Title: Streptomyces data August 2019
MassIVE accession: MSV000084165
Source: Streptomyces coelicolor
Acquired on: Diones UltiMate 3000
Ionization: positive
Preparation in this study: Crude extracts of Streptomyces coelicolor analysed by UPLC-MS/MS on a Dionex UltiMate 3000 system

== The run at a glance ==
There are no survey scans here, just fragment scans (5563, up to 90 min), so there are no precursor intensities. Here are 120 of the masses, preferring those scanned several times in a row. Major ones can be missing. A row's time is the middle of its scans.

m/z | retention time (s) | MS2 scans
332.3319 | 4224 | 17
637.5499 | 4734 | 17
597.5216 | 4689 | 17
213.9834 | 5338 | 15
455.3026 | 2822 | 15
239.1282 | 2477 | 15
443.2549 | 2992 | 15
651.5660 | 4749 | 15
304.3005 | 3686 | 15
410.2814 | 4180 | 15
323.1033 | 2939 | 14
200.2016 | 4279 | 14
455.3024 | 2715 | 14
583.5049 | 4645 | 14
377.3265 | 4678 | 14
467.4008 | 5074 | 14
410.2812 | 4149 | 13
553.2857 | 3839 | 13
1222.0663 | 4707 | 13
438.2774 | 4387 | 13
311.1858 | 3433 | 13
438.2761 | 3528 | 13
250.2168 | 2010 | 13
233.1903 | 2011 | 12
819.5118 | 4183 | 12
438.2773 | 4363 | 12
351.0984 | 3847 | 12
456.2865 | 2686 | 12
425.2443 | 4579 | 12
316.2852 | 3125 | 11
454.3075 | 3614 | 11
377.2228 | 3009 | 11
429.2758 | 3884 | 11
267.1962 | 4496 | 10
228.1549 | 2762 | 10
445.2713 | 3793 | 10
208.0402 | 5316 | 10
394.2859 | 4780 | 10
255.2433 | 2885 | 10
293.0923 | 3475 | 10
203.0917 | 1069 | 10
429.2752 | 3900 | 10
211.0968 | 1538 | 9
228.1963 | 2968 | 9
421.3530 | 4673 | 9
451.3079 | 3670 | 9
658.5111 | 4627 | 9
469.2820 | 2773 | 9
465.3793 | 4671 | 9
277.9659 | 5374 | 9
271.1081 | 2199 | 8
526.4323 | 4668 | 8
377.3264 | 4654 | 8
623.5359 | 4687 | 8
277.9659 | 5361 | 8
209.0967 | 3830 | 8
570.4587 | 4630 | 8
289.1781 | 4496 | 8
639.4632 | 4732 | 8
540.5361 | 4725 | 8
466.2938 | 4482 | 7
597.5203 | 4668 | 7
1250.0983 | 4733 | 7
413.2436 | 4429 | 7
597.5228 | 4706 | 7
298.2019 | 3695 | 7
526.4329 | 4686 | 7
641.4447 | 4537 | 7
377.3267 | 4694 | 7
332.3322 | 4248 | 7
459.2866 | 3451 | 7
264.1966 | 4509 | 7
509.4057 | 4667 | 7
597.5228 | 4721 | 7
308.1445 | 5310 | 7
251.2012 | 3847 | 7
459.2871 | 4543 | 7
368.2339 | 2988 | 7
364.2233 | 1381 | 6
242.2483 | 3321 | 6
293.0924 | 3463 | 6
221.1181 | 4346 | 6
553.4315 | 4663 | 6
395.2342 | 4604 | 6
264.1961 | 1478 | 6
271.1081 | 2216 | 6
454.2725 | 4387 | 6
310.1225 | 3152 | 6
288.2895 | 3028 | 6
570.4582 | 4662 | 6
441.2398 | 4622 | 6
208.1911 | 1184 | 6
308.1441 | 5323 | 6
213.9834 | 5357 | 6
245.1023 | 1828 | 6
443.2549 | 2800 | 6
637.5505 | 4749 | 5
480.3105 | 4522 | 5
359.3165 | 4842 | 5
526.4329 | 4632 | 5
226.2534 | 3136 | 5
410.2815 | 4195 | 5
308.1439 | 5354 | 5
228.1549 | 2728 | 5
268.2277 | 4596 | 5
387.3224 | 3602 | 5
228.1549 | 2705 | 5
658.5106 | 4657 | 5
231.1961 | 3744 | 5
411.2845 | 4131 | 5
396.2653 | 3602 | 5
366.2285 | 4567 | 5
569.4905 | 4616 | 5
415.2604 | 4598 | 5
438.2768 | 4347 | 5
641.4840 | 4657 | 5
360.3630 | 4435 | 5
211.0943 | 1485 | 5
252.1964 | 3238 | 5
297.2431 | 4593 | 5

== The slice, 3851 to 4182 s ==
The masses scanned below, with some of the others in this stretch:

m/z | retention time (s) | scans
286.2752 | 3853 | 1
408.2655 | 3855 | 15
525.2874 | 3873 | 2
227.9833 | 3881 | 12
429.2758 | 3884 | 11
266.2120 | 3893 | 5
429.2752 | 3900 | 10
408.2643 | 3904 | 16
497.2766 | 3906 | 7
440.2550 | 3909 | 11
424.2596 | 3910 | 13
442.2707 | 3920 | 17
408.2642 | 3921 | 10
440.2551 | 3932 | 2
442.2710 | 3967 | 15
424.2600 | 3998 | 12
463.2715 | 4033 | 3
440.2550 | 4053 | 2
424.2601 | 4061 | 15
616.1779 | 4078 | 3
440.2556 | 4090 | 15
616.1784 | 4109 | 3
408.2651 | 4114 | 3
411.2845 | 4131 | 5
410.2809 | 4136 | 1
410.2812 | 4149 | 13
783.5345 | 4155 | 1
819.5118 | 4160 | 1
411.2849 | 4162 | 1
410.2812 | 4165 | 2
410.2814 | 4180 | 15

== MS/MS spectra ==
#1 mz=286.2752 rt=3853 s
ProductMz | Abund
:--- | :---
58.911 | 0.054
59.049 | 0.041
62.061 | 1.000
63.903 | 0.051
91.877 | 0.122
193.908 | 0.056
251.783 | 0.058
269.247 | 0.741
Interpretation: Peaks explained: 269.247 C17H33O2+, 62.061 C2H8NO+. Lipid: NAE 15:0 (C17H35NO2, [M+H]+).

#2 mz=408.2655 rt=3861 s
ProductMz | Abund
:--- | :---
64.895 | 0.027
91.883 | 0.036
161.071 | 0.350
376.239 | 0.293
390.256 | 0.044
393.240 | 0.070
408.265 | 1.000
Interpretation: Peaks explained: 390.256 C25H32N3O+, 376.239 C24H30N3O+, 161.071 C9H9N2O+. Best ion formula, uncertain: C25H34N3O2+. Estimated probability 0.70.
Possible structures for C25H33N3O2 [M+H]+ (probability): 0.26 COc1cc(-c2ccc[nH]2)[nH]c1C=C1C=CC(CCCCCCCCCC(C)=O)=N1 | 0.12 Premarineosin A, COC1=CC(c2ccc[nH]2)=NC12OC(C)CC1CCCCCCCc3ccc([nH]3)C12 | 0.06 CCC(O)CC1CCCCCCc2cc1c(C=C1N=C(c3ccc[nH]3)C=C1OC)[nH]2 | 0.56 not listed

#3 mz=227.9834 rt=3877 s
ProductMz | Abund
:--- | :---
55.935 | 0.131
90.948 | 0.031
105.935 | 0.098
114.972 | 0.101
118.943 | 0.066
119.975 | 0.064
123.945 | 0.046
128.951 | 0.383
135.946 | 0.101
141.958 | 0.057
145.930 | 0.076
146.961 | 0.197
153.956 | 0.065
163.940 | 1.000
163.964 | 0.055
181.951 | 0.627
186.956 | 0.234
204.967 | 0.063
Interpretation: Likely inorganic or metal-containing ion. Estimated probability 0.80.

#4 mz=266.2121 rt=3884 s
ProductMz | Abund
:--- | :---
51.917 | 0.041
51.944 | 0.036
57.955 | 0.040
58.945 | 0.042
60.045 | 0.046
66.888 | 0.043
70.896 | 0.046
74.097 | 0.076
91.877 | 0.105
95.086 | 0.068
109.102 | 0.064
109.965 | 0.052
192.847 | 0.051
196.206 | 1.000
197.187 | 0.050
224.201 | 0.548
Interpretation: Fragments: 224.201 C14H26NO+, 196.206 C13H26N+, 109.102 C8H13+, 95.086 C7H11+, 74.097 C4H12N+, 60.045 C2H6NO+. Composition C16H28NO2+; not identified further. Estimated probability 0.93.

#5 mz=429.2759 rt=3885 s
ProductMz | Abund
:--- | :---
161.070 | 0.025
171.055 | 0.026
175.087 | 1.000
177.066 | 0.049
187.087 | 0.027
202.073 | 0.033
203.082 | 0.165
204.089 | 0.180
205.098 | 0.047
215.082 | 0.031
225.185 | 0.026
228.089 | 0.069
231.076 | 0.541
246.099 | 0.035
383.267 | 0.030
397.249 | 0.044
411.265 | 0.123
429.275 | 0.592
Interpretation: Peaks explained: 411.265 C25H35N2O3+, 231.076 C12H11N2O3+, 205.098 C11H13N2O2+, 203.082 C11H11N2O2+, 177.066 C9H9N2O2+, 175.087 C10H11N2O+. Formula C25H36N2O4 ([M+H]+), rings plus double bonds: 9. No structure assigned.

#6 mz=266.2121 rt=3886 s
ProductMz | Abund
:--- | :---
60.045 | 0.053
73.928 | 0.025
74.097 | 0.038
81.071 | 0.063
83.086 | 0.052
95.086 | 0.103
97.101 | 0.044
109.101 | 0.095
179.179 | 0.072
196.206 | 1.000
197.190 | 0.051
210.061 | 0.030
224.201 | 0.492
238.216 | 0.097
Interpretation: Assigned ions: 224.201 C14H26NO+, 196.206 C13H26N+. Composition C16H28NO2+; not identified further. Estimated probability 0.93.

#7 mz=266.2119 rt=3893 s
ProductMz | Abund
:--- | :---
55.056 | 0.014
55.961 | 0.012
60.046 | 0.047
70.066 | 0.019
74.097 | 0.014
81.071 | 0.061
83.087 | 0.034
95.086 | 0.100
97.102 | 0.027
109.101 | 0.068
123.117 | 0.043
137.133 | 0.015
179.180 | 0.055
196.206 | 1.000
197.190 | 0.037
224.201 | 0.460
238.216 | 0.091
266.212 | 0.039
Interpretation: Assigned ions: 238.216 C15H28NO+, 224.201 C14H26NO+, 196.206 C13H26N+, 95.086 C7H11+. Composition C16H28NO2+; not identified further. Estimated probability 0.93.

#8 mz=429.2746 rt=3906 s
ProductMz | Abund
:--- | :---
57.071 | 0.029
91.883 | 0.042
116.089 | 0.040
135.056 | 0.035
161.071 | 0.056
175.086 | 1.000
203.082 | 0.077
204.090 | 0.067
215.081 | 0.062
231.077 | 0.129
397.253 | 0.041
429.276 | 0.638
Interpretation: Formula candidates: C25H37N2O4+ 0.41.

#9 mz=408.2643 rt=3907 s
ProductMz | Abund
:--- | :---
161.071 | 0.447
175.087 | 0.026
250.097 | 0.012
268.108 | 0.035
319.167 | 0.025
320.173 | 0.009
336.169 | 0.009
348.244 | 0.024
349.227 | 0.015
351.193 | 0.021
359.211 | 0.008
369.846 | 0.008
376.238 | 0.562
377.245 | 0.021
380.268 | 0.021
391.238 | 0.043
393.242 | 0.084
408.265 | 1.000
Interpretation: Precursor loses CH4O to 376.238. Best ion formula, uncertain: C25H34N3O2+. A better scan would help confirm this. Estimated probability 0.65.
Possible structures for C25H33N3O2 [M+H]+ (probability): 0.23 Premarineosin A, COC1=CC(c2ccc[nH]2)=NC12OC(C)CC1CCCCCCCc3ccc([nH]3)C12 | 0.04 COC1=CC(c2ccc[nH]2)=NC1=Cc1ccc(CCCCCCCCCC(C)=O)[nH]1 | 0.73 not listed

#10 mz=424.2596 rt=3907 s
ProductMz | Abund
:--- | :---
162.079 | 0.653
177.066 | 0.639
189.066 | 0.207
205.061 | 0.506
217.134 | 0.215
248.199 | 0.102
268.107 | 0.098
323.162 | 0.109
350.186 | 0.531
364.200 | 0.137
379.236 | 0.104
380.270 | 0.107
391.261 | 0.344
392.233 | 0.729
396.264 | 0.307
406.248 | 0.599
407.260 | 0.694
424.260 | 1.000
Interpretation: Precursor loses H2O to 406.248, CO to 396.264, CH4O to 392.233, CO2 to 380.270. Best ion formula, uncertain: C25H34N3O3+. Another ion of the same compound would help confirm this. Estimated probability 0.79.

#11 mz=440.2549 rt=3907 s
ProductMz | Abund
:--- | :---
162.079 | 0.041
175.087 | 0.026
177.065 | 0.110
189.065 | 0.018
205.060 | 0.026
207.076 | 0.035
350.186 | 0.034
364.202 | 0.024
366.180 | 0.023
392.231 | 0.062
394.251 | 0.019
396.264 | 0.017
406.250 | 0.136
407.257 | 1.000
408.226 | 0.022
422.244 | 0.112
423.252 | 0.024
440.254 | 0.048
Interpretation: Peaks explained: 422.244 C25H32N3O3+, 177.065 C9H9N2O2+. Best formula C25H33N3O4 as [M+H]+; not identified further.

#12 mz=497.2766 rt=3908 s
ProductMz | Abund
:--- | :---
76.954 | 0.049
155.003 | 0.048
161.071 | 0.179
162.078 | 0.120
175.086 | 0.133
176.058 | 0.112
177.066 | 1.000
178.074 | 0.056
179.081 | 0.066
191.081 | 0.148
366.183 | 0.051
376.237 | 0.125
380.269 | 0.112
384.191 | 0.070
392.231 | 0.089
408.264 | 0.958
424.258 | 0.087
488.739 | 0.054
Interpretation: Best ion formula, uncertain: C27H37N4O5+. Another ion of the same compound would help confirm this. Estimated probability 0.58.

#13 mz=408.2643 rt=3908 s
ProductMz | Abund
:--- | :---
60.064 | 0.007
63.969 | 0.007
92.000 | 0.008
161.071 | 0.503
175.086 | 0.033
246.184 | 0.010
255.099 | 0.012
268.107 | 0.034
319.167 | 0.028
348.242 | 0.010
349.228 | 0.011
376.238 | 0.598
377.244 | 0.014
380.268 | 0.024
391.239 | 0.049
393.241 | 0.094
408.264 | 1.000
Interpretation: Precursor loses CH4O to 376.238. Best ion formula, uncertain: C25H34N3O2+. A better scan would help confirm this. Estimated probability 0.66.
Possible structures for C25H33N3O2 [M+H]+ (probability): 0.23 Premarineosin A, COC1=CC(c2ccc[nH]2)=NC12OC(C)CC1CCCCCCCc3ccc([nH]3)C12 | 0.04 COC1=CC(c2ccc[nH]2)=NC1=Cc1ccc(CCCCCCCCCC(C)=O)[nH]1 | 0.73 not listed

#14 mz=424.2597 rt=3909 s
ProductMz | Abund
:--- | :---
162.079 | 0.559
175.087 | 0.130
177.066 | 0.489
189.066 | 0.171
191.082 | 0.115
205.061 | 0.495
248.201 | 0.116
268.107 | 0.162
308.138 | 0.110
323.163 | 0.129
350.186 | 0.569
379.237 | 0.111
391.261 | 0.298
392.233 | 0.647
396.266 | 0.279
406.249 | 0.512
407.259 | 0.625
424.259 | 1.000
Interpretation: Precursor loses H2O to 406.249, CO to 396.266, CH4O to 392.233, CH3NO to 379.237. Best ion formula, uncertain: C25H34N3O3+. Another ion of the same compound would help confirm this. Estimated probability 0.85.

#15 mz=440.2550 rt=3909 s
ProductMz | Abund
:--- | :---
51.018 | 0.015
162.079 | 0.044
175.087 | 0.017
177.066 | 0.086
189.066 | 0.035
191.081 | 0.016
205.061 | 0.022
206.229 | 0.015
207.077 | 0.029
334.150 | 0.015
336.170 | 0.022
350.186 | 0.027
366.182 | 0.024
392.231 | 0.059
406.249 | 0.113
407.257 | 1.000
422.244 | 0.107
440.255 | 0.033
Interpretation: Precursor loses H2O to 422.244. Formula candidates: C25H34N3O4+ 0.89. The first would be C25H33N3O4 as [M+H]+. Under C25H34N3O4+: fragments: 422.244 C25H32N3O3+, 177.066 C9H9N2O2+.

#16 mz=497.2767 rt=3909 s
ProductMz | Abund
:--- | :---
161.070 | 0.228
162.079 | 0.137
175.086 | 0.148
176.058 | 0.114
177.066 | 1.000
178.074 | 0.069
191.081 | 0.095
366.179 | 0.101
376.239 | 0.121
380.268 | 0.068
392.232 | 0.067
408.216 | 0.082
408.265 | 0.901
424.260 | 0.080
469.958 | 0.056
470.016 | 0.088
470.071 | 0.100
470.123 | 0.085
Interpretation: Best ion formula, uncertain: C27H37N4O5+. Another ion of the same compound would help confirm this. Estimated probability 0.64.

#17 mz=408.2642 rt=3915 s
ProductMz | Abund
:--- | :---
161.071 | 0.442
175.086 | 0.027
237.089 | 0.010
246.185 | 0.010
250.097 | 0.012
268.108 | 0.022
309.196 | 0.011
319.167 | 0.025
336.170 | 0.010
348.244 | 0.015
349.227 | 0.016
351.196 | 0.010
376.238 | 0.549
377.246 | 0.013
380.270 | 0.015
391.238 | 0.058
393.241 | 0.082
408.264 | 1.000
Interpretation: Fragments: 391.238 C25H31N2O2+, 376.238 C24H30N3O+, 175.086 C10H11N2O+, 161.071 C9H9N2O+. Formula C25H33N3O2 ([M+H]+), rings plus double bonds: 11. No structure assigned.

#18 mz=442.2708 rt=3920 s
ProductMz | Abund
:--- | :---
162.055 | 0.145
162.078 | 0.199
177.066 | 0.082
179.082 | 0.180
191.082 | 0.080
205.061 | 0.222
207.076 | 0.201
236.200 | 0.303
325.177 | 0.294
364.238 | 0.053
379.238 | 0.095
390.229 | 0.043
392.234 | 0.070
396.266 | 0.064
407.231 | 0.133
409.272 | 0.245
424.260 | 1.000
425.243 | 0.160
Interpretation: Assigned product ions: 424.260 C25H34N3O3+, 236.200 C15H26NO+. Composition C25H36N3O4+; not identified further. Estimated probability 0.98.

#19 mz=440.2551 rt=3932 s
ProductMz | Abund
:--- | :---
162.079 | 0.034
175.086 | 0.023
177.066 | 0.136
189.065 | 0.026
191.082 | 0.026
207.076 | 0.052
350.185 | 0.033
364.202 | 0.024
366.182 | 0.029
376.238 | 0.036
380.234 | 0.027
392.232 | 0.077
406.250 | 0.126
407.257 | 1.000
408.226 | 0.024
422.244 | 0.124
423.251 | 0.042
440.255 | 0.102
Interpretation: Precursor loses H2O to 422.244. Best ion formula, uncertain: C25H34N3O4+. A better scan would help confirm this.

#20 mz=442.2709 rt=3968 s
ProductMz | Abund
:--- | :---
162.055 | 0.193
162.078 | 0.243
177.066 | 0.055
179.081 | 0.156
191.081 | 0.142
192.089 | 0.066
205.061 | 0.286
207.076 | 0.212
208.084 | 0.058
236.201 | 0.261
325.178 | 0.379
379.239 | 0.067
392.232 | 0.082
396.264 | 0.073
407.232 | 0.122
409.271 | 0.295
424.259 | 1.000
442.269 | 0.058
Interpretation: Peaks explained: 424.259 C25H34N3O3+, 236.201 C15H26NO+, 207.076 C10H11N2O3+, 205.061 C10H9N2O3+, 179.081 C9H11N2O2+, 162.055 C9H8NO2+. Composition C25H36N3O4+; not identified further. Estimated probability 0.98.

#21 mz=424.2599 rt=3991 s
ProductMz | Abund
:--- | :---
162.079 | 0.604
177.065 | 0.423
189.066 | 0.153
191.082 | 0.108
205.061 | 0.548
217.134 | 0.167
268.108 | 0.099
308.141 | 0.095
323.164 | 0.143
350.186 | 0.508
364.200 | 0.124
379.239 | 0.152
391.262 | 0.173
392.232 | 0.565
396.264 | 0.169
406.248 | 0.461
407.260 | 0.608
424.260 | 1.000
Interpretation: Composition C25H34N3O3+; not identified further. Another ion of the same compound would help confirm this. Estimated probability 0.94.

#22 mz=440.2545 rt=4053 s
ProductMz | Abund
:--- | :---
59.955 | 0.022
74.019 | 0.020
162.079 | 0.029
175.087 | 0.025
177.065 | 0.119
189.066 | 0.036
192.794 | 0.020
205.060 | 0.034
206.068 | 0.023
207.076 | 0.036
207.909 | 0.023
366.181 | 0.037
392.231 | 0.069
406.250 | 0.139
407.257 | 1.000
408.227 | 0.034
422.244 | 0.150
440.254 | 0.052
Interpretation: Precursor loses H2O to 422.244. Formula candidates: C25H34N3O4+ 0.88. The first would be C25H33N3O4 as [M+H]+. Under C25H34N3O4+: fragment formulas: 422.244 C25H32N3O3+, 177.065 C9H9N2O2+.

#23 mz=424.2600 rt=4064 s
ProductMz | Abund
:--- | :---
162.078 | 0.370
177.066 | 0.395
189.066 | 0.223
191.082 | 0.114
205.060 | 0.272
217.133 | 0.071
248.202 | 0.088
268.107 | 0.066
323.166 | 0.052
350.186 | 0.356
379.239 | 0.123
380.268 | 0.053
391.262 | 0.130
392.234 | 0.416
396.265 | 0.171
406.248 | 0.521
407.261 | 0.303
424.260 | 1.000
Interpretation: Precursor loses CO to 396.265, CH4O to 392.234, CH3NO to 379.239. Composition C25H34N3O3+; not identified further. A better scan would help confirm this. Estimated probability 0.97.

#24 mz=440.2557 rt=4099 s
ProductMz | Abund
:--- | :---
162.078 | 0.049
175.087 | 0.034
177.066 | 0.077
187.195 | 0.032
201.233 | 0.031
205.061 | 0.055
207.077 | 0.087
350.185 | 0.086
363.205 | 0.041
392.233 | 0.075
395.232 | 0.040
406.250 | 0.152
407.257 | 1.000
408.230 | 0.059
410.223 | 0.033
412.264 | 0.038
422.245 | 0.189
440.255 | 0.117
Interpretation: Precursor loses H2O to 422.245. Formula candidates: C25H34N3O4+ 0.70. The first would be C25H33N3O4 as [M+H]+. Under C25H34N3O4+: assigned ions: 422.245 C25H32N3O3+, 350.185 C21H24N3O2+, 207.077 C10H11N2O3+, 177.066 C9H9N2O2+.

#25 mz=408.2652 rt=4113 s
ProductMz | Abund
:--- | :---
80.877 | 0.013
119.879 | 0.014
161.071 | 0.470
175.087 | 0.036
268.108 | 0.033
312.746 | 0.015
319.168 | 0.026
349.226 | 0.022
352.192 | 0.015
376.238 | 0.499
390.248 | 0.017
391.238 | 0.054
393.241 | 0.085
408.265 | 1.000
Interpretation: Fragments: 391.238 C25H31N2O2+, 376.238 C24H30N3O+, 161.071 C9H9N2O+. Best formula C25H33N3O2 as [M+H]+; not identified further.

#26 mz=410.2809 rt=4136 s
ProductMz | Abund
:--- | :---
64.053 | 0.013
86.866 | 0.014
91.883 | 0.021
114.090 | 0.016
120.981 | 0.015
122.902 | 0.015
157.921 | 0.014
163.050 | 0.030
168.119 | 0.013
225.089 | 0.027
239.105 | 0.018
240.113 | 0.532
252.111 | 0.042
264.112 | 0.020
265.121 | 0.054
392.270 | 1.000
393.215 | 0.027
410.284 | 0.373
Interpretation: Fragments: 392.270 C25H34N3O+, 240.113 C14H14N3O+. Likely formula C25H35N3O2 ([M+H]+, ion C25H36N3O2+). Estimated probability 0.94.

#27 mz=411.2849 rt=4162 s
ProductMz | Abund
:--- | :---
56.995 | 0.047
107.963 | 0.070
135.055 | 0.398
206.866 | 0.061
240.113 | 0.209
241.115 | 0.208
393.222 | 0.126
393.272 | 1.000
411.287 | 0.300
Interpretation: Best ion formula, uncertain: C25H36N3O2+. What was isolated is the M+1 isotope of that ion.

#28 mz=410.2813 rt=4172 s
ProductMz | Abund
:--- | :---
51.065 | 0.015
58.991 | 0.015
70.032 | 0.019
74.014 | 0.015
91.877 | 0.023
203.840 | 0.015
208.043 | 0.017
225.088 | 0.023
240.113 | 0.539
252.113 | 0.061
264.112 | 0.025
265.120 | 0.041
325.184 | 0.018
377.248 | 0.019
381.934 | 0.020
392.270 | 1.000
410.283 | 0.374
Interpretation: Assigned ions: 392.270 C25H34N3O+, 252.113 C15H14N3O+, 240.113 C14H14N3O+. Likely formula C25H35N3O2 ([M+H]+, ion C25H36N3O2+). Estimated probability 0.94.

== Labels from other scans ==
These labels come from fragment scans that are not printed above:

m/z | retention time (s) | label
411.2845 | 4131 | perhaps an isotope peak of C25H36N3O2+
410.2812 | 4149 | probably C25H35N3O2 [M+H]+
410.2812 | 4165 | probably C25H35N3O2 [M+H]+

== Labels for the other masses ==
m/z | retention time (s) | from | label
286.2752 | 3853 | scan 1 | NAE 15:0, C17H35NO2 [M+H]+
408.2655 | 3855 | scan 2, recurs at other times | tentatively C25H34N3O2+ (perhaps background, or a peak's tail)
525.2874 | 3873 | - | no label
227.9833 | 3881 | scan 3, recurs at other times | probably an inorganic or metal-containing ion (perhaps background, or a peak's tail)
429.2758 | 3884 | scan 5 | probably C25H36N2O4 [M+H]+
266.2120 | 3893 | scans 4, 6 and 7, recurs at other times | C16H28NO2+ (perhaps background, or a peak's tail)
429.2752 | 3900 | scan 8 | no label
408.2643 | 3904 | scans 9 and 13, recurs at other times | tentatively C25H34N3O2+ (perhaps background, or a peak's tail)
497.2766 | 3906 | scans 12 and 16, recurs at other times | tentatively C27H37N4O5+ (perhaps background, or a peak's tail)
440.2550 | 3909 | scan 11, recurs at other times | probably C25H33N3O4 [M+H]+ (perhaps background, or a peak's tail)
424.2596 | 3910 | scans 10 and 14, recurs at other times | tentatively C25H34N3O3+ (perhaps background, or a peak's tail)
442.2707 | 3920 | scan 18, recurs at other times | C25H36N3O4+ (perhaps background, or a peak's tail)
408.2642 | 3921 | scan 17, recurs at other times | probably C25H33N3O2 [M+H]+ (perhaps background, or a peak's tail)
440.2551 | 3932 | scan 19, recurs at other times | tentatively C25H34N3O4+ (perhaps background, or a peak's tail)
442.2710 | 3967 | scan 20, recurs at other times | C25H36N3O4+ (perhaps background, or a peak's tail)
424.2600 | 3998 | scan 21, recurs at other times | probably C25H34N3O3+ (perhaps background, or a peak's tail)
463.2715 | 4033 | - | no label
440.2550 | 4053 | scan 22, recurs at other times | no label (perhaps background, or a peak's tail)
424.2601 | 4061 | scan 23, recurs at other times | probably C25H34N3O3+ (perhaps background, or a peak's tail)
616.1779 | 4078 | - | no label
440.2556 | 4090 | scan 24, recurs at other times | no label (perhaps background, or a peak's tail)
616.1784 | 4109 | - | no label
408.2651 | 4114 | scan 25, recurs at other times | probably C25H33N3O2 [M+H]+ (perhaps background, or a peak's tail)
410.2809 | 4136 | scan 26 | probably C25H35N3O2 [M+H]+
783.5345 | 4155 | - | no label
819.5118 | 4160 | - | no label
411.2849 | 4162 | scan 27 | perhaps an isotope peak of C25H36N3O2+
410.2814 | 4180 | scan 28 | probably C25H35N3O2 [M+H]+